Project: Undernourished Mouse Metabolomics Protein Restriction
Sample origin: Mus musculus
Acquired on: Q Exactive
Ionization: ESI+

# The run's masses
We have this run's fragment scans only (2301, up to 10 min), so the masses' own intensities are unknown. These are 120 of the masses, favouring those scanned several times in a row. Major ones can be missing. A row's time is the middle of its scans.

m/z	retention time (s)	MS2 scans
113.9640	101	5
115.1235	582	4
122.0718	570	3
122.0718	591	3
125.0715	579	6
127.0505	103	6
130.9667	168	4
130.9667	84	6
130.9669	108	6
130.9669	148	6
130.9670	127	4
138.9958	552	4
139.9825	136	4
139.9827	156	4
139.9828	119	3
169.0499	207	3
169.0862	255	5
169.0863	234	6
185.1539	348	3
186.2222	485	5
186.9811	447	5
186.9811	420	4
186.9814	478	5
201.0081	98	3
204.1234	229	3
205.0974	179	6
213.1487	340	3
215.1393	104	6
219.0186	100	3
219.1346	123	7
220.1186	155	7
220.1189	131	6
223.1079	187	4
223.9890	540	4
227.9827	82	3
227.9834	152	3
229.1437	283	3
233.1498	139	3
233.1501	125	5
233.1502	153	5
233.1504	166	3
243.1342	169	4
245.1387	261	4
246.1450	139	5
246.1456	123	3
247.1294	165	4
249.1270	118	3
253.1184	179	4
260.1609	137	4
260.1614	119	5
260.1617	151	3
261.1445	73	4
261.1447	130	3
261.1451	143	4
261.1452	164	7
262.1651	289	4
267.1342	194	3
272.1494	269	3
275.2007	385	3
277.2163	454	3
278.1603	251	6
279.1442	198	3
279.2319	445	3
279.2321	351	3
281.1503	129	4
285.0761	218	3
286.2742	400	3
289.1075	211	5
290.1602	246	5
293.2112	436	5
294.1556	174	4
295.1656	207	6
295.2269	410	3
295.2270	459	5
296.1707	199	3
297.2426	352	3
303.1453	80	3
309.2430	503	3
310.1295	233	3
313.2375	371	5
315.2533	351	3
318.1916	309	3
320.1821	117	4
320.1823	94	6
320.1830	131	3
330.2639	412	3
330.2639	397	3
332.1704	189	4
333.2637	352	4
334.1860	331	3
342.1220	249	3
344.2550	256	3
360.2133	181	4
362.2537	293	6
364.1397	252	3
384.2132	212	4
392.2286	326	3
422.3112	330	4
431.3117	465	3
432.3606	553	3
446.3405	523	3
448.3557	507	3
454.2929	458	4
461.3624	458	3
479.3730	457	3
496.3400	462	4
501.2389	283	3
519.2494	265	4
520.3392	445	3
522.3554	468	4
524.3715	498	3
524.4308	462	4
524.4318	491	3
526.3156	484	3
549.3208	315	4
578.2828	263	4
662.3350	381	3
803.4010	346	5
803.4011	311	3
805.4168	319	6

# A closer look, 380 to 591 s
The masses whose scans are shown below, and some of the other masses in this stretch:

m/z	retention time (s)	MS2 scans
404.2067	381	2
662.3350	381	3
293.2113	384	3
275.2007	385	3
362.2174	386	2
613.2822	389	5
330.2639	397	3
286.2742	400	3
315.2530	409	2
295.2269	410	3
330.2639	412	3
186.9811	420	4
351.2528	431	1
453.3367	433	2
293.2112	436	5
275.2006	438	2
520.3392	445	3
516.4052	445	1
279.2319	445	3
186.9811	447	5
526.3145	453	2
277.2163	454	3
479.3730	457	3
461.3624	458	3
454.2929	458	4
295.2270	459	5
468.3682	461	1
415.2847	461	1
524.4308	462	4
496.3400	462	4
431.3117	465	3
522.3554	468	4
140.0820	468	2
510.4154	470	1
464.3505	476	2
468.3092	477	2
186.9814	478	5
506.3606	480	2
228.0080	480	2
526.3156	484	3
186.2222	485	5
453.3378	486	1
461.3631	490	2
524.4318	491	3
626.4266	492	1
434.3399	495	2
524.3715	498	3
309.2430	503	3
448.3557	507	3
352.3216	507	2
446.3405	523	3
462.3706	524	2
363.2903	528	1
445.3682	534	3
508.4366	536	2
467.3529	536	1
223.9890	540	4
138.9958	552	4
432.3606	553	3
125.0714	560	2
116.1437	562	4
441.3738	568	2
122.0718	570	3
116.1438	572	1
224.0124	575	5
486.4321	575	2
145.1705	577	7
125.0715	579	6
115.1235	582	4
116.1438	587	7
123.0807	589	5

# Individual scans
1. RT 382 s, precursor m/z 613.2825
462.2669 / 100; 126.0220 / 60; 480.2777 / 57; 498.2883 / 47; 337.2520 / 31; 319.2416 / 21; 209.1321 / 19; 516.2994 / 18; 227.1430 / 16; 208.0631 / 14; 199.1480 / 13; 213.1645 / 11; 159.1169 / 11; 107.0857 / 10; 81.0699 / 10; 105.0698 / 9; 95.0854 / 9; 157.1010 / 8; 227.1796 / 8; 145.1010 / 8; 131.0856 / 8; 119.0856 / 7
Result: Ion formula C26H49N2O10S2+; adduct and structure open. Confidence 0.97. Likely class: Steroids and steroid derivatives.
Peak assignments:
516.2994 C26H46NO7S+ (H3NO3S lost)
227.1796 C17H23+
227.1430 C16H19O+
213.1645 C16H21+
199.1480 C15H19+
159.1169 C12H15+
157.1010 C12H13+
145.1010 C11H13+
131.0856 C10H11+
126.0220 C2H8NO3S+
119.0856 C9H11+
107.0857 C8H11+
105.0698 C8H9+
95.0854 C7H11+
81.0699 C6H9+

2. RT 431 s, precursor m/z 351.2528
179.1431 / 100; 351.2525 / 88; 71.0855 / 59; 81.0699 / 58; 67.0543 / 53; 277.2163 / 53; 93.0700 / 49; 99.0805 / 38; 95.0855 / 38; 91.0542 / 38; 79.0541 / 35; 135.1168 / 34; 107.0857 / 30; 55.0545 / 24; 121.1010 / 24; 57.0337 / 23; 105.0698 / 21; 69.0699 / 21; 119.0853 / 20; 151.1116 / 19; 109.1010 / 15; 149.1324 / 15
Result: Ion formula C21H35O4+; adduct and structure open. Confidence 1.00.
Peak assignments:
351.2525 precursor
277.2163 C18H29O2+ (C3H6O2 lost)
179.1431 C12H19O+ (C9H16O3 lost)
151.1116 C10H15O+
149.1324 C11H17+
135.1168 C10H15+
121.1010 C9H13+
119.0853 C9H11+
109.1010 C8H13+
107.0857 C8H11+
105.0698 C8H9+
99.0805 C6H11O+
95.0855 C7H11+
93.0700 C7H9+
91.0542 C7H7+
81.0699 C6H9+
79.0541 C6H7+
71.0855 C5H11+
69.0699 C5H9+
67.0543 C5H7+
57.0337 C3H5O+
55.0545 C4H7+

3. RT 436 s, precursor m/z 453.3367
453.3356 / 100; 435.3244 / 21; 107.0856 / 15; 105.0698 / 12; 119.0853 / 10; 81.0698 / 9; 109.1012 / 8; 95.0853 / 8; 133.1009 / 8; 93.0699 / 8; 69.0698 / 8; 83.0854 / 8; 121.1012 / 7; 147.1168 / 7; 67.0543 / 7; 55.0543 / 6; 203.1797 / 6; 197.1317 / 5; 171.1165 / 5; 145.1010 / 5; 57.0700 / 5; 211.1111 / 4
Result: Ion formula C30H45O3+; adduct and structure open. Confidence 1.00.
Peak assignments:
453.3356 precursor
435.3244 C30H43O2+ (H2O lost)
211.1111 C15H15O+
203.1797 C15H23+
197.1317 C15H17+
171.1165 C13H15+
147.1168 C11H15+
145.1010 C11H13+
133.1009 C10H13+
121.1012 C9H13+
119.0853 C9H11+
109.1012 C8H13+
107.0856 C8H11+
105.0698 C8H9+
95.0853 C7H11+
93.0699 C7H9+
83.0854 C6H11+
81.0698 C6H9+
69.0698 C5H9+
67.0543 C5H7+
57.0700 C4H9+
55.0543 C4H7+

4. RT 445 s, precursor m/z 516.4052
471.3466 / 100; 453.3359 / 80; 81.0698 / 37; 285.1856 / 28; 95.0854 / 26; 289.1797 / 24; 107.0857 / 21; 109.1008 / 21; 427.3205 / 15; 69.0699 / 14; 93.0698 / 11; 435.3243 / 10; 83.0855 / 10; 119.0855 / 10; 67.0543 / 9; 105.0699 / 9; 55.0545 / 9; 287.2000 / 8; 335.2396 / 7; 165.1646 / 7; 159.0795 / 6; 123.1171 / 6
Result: Best ion formula, uncertain: C32H54NO4+. Confidence 0.62.
Peak assignments:
471.3466 C30H47O4+ (C2H7N lost)
453.3359 C30H45O3+
435.3243 C30H43O2+
427.3205 C28H43O3+ (C4H11NO lost)
289.1797 C18H25O3+
287.2000 C19H27O2+
285.1856 C19H25O2+
165.1646 C12H21+
159.0795 C11H11O+
123.1171 C9H15+
119.0855 C9H11+
109.1008 C8H13+
107.0857 C8H11+
105.0699 C8H9+
95.0854 C7H11+
93.0698 C7H9+
83.0855 C6H11+
81.0698 C6H9+
69.0699 C5H9+
67.0543 C5H7+
55.0545 C4H7+

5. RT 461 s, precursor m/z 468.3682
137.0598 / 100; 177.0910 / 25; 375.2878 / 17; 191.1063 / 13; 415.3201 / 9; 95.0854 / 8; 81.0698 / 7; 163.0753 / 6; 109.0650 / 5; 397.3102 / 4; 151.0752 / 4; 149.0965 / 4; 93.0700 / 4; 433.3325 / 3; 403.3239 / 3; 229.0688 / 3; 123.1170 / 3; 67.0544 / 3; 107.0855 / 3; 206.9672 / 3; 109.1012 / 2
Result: Ion formula C27H50NO5+; adduct and structure open. Confidence 0.92.
Peak assignments:
415.3201 C27H43O3+ (2 H2O + NH3 lost)
397.3102 C27H41O2+
375.2878 C24H39O3+
191.1063 C12H15O2+
177.0910 C11H13O2+
163.0753 C10H11O2+
137.0598 C8H9O2+
109.0650 C7H9O+
95.0854 C7H11+
81.0698 C6H9+

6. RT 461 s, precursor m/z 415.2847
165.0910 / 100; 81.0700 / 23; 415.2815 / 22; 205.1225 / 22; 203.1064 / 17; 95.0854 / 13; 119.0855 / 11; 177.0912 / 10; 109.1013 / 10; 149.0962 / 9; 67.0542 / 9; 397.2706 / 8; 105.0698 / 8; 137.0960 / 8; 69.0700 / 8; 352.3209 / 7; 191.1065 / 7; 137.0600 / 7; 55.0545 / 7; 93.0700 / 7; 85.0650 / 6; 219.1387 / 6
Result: Ion formula C26H39O4+; adduct and structure open. Confidence 1.00.
Peak assignments:
415.2815 precursor
219.1387 C14H19O2+ (C12H20O2 lost)
205.1225 C13H17O2+
203.1064 C13H15O2+
191.1065 C12H15O2+
177.0912 C11H13O2+
165.0910 C10H13O2+
149.0962 C10H13O+
137.0960 C9H13O+
137.0600 C8H9O2+
119.0855 C9H11+
109.1013 C8H13+
105.0698 C8H9+
95.0854 C7H11+
93.0700 C7H9+
85.0650 C5H9O+
81.0700 C6H9+
69.0700 C5H9+
67.0542 C5H7+
55.0545 C4H7+

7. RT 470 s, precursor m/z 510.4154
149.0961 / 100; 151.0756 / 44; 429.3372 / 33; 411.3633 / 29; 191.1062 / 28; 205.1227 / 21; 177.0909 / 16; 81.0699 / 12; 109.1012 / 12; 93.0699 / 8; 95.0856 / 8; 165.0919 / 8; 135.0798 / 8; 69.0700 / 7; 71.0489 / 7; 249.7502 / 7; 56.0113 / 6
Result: Precursor ion composition C30H56NO5+; no structure assigned.
Peak assignments:
429.3372 C28H45O3+
411.3633 C29H47O+
205.1227 C13H17O2+
191.1062 C12H15O2+
177.0909 C11H13O2+
165.0919 C10H13O2+
151.0756 C9H11O2+
149.0961 C10H13O+
135.0798 C9H11O+
109.1012 C8H13+
95.0856 C7H11+
93.0699 C7H9+
81.0699 C6H9+
71.0489 C4H7O+
69.0700 C5H9+

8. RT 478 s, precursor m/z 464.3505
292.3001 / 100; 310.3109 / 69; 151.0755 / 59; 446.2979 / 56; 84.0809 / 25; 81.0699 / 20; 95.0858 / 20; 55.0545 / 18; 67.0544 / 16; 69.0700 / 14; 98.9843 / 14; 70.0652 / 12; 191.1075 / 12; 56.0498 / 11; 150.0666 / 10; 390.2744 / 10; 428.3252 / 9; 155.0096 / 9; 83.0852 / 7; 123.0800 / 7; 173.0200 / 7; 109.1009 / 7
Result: Ion formula C24H51NO5P+; adduct and structure open. Another ion of the same compound would help confirm this. Confidence 0.91.
Peak assignments:
310.3109 C20H40NO+ (C4H11O4P lost)
292.3001 C20H38N+
191.1075 C12H15O2+
155.0096 C3H8O5P+
151.0755 C9H11O2+
123.0800 C8H11O+
109.1009 C8H13+
98.9843 H4O4P+
95.0858 C7H11+
84.0809 C5H10N+
83.0852 C6H11+
81.0699 C6H9+
70.0652 C4H8N+
69.0700 C5H9+
67.0544 C5H7+
56.0498 C3H6N+
55.0545 C4H7+

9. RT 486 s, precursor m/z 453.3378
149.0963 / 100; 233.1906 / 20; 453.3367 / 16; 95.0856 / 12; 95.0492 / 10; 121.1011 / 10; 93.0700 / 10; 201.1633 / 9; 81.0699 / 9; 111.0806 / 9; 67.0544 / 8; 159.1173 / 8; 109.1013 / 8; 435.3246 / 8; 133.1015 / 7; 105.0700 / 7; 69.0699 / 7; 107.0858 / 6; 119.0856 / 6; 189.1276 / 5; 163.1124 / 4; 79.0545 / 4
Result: Ion formula C30H45O3+; adduct and structure open. Confidence 1.00.
Peak assignments:
453.3367 precursor
435.3246 C30H43O2+ (H2O lost)
233.1906 C16H25O+
201.1633 C15H21+
189.1276 C13H17O+
163.1124 C11H15O+
159.1173 C12H15+
149.0963 C10H13O+
133.1015 C10H13+
121.1011 C9H13+
119.0856 C9H11+
111.0806 C7H11O+
109.1013 C8H13+
107.0858 C8H11+
105.0700 C8H9+
95.0856 C7H11+
95.0492 C6H7O+
93.0700 C7H9+
81.0699 C6H9+
79.0545 C6H7+
69.0699 C5H9+
67.0544 C5H7+

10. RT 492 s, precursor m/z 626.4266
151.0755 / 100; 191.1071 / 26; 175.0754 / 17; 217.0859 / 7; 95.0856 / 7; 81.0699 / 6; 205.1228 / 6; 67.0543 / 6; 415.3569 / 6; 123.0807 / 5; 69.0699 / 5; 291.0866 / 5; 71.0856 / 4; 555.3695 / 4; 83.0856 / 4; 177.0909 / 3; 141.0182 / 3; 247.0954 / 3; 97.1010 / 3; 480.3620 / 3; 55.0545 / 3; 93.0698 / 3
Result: Likely formula C34H56O9 ([M+NH4]+, ion C34H60NO9+). Confidence 0.93. Likely class: Prenol lipids.
Peak assignments:
555.3695 C34H51O6+
415.3569 C28H47O2+
291.0866 C15H15O6+
217.0859 C13H13O3+
205.1228 C13H17O2+
191.1071 C12H15O2+
175.0754 C11H11O2+
151.0755 C9H11O2+
123.0807 C8H11O+
95.0856 C7H11+
81.0699 C6H9+
71.0856 C5H11+
69.0699 C5H9+
67.0543 C5H7+

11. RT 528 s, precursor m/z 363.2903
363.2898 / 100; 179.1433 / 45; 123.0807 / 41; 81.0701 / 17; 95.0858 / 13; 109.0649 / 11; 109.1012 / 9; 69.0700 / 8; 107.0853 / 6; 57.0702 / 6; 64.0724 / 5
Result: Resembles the [M+H]+ spectrum of FA 20:3 (m/z 307.2632); the precursor differs by +C3H4O. Ion C23H39O3+, neutral C23H38O3. The link is tentative.
Peak assignments:
363.2898 precursor
179.1433 C12H19O+ (C11H20O2 lost)
123.0807 C8H11O+
109.1012 C8H13+
107.0853 C8H11+
95.0858 C7H11+
81.0701 C6H9+
69.0700 C5H9+
57.0702 C4H9+

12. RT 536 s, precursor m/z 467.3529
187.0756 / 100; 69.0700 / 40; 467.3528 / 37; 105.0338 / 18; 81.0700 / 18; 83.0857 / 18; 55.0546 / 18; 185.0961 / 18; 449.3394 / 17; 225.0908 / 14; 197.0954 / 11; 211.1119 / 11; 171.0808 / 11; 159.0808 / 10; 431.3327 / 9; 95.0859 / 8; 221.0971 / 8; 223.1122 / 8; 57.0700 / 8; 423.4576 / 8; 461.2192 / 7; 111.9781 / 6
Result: Ion formula C31H47O3+; adduct and structure open. Confidence 1.00. Likely class: Prenol lipids.
Peak assignments:
467.3528 precursor
449.3394 C31H45O2+ (H2O lost)
225.0908 C15H13O2+
223.1122 C16H15O+
211.1119 C15H15O+
197.0954 C14H13O+
187.0756 C12H11O2+
185.0961 C13H13O+
171.0808 C12H11O+
159.0808 C11H11O+
105.0338 C7H5O+
95.0859 C7H11+
83.0857 C6H11+
81.0700 C6H9+
69.0700 C5H9+
57.0700 C4H9+
55.0546 C4H7+

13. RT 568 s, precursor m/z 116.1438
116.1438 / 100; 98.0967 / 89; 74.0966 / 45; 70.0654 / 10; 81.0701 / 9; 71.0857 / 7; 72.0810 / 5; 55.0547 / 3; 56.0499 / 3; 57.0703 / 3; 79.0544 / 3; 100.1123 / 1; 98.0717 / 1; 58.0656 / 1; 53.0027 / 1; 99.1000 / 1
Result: Likely formula C7H17N ([M+H]+, ion C7H18N+).

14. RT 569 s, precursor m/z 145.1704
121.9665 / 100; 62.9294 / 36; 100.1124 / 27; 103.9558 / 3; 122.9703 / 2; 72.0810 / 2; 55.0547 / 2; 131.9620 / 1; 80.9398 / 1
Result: Likely formula C8H20N2 ([M+H]+, ion C8H21N2+). Much of the strong signal is not assigned to this ion.

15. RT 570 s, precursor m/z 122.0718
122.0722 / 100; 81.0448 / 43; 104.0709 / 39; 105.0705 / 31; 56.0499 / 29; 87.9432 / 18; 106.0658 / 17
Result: Ion formula C6H8N3+; adduct and structure open.

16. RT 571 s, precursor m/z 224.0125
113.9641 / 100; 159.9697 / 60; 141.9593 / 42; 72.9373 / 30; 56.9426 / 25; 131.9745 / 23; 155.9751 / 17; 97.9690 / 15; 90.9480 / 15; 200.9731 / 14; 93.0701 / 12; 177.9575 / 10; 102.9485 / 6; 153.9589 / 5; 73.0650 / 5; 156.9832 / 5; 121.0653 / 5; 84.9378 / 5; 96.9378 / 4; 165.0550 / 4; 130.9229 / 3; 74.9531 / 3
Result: Reads as inorganic or metal-containing ion. Confidence 0.80.

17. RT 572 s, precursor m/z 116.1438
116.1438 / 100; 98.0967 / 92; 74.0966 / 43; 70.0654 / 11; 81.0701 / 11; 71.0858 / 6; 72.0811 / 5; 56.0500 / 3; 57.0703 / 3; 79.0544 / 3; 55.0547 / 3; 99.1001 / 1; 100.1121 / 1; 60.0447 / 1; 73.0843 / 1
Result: Likely formula C7H17N ([M+H]+, ion C7H18N+).

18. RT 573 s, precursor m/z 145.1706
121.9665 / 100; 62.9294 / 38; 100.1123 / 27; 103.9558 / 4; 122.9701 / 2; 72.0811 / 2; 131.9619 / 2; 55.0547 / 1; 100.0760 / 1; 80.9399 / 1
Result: Likely formula C8H20N2 ([M+H]+, ion C8H21N2+). Much of the strong signal is not assigned to this ion.

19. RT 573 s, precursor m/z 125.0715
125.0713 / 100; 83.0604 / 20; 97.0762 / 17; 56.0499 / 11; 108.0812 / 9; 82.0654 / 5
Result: Likely formula C6H8N2O ([M+H]+, ion C6H9N2O+). Confidence 0.75.
Peak assignments:
125.0713 precursor
97.0762 C5H9N2+ (CO lost)
83.0604 C4H7N2+ (C2H2O lost)
82.0654 C5H8N+ (HNCO lost)
56.0499 C3H6N+ (C3H3NO lost)

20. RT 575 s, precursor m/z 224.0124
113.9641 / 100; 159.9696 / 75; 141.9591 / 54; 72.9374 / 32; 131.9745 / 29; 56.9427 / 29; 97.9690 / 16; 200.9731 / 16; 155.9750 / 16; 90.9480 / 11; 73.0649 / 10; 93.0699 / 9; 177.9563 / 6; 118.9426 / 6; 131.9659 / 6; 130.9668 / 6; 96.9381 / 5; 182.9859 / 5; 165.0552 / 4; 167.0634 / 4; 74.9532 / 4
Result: Reads as inorganic or metal-containing ion. Confidence 0.80.

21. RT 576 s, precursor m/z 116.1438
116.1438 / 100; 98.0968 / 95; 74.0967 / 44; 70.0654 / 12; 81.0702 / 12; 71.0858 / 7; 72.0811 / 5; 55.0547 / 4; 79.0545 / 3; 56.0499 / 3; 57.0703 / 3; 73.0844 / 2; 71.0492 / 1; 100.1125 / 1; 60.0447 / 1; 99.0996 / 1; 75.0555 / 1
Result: Likely formula C7H17N ([M+H]+, ion C7H18N+).

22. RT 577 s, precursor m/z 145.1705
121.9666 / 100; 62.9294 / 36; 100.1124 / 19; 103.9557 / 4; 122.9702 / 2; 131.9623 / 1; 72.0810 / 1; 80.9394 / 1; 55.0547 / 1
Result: Likely formula C8H20N2 ([M+H]+, ion C8H21N2+). Much of the strong signal is not assigned to this ion.

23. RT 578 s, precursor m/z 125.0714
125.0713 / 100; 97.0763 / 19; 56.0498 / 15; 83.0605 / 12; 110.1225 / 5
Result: Likely formula C6H8N2O ([M+H]+, ion C6H9N2O+). Confidence 0.78.
Peak assignments:
125.0713 precursor
97.0763 C5H9N2+ (CO lost)
83.0605 C4H7N2+ (C2H2O lost)
56.0498 C3H6N+ (C3H3NO lost)

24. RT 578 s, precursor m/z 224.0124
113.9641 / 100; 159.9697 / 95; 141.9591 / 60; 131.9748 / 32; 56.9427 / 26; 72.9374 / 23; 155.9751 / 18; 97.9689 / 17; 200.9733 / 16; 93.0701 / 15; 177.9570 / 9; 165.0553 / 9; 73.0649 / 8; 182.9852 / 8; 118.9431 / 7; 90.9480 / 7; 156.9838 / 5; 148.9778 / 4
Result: Reads as inorganic or metal-containing ion. Confidence 0.80.

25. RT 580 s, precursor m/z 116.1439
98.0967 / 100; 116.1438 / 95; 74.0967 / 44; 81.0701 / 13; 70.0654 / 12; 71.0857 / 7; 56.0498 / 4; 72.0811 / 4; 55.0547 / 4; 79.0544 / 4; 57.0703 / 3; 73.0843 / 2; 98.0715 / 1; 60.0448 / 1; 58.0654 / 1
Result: Likely formula C7H17N ([M+H]+, ion C7H18N+).

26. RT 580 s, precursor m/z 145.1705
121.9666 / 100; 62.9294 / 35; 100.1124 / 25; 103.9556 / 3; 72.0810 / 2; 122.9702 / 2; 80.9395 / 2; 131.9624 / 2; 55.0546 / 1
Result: Likely formula C8H20N2 ([M+H]+, ion C8H21N2+). Much of the strong signal is not assigned to this ion.

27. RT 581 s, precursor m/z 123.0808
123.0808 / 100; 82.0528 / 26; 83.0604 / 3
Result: Best ion formula, uncertain: C8H11O+. This scan alone may not settle the call.

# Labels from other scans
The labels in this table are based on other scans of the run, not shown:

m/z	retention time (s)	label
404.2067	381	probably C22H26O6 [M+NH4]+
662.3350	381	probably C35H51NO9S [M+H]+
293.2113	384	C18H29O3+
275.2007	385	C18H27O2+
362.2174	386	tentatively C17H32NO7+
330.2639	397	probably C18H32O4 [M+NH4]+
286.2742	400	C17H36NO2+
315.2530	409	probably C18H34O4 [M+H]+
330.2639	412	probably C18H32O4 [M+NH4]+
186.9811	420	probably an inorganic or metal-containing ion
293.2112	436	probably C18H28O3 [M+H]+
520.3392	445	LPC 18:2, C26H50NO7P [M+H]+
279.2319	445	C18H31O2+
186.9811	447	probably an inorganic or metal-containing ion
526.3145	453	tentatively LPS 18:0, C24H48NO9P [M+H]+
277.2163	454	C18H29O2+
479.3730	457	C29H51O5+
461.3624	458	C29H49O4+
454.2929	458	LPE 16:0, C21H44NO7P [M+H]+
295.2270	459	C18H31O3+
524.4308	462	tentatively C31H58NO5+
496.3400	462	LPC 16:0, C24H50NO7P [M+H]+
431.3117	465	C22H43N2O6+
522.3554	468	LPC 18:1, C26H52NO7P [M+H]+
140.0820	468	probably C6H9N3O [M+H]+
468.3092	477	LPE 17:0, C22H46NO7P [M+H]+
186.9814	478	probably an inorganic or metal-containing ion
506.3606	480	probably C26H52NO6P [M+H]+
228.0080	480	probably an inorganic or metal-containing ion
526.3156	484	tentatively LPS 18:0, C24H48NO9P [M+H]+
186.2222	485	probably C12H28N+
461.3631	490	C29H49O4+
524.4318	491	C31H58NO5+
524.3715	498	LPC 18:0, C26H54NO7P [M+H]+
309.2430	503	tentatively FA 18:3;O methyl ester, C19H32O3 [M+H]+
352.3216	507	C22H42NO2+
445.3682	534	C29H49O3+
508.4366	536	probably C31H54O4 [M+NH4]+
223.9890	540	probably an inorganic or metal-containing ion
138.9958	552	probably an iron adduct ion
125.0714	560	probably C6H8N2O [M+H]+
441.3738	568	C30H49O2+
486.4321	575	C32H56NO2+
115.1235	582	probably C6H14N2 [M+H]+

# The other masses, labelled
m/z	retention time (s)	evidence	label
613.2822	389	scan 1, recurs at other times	C26H49N2O10S2+ (perhaps background, or a peak's tail)
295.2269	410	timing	probably [M+H-H2O]+ of the molecule that gives 330.2639 (C18H32O4)
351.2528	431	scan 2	C21H35O4+
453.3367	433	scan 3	C30H45O3+
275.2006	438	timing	probably [M+H-H2O]+ of the molecule that gives 293.2112 (C18H28O3)
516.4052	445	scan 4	tentatively C32H54NO4+
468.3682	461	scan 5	C27H50NO5+
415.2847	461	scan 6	C26H39O4+
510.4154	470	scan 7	C30H56NO5+
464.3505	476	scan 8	probably C24H51NO5P+
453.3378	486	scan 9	C30H45O3+
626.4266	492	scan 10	probably C34H56O9 [M+NH4]+
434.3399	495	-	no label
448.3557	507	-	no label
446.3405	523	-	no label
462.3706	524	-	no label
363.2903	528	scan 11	probably C23H38O3 [M+H]+
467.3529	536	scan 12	C31H47O3+
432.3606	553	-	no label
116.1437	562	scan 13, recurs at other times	probably C7H17N [M+H]+ (perhaps background, or a peak's tail)
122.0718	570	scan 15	probably C6H8N3+
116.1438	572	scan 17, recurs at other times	probably C7H17N [M+H]+ (perhaps background, or a peak's tail)
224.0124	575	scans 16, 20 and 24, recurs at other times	probably an inorganic or metal-containing ion (perhaps background, or a peak's tail)
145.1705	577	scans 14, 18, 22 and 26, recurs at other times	probably C8H20N2 [M+H]+ (the spectrum may be mixed) (perhaps background, or a peak's tail)
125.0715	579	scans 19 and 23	probably C6H8N2O [M+H]+
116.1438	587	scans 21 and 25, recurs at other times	probably C7H17N [M+H]+ (perhaps background, or a peak's tail)
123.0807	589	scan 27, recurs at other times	tentatively C8H11O+ (perhaps background, or a peak's tail)

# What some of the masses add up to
- At 412 s, 2 masses probably come from one molecule, C18H32O4: 330.2639 [M+NH4]+ and 295.2269 [M+H-H2O]+.
- At 436 s, 2 masses probably come from one molecule, C18H28O3: 293.2112 [M+H]+ and 275.2006 [M+H-H2O]+.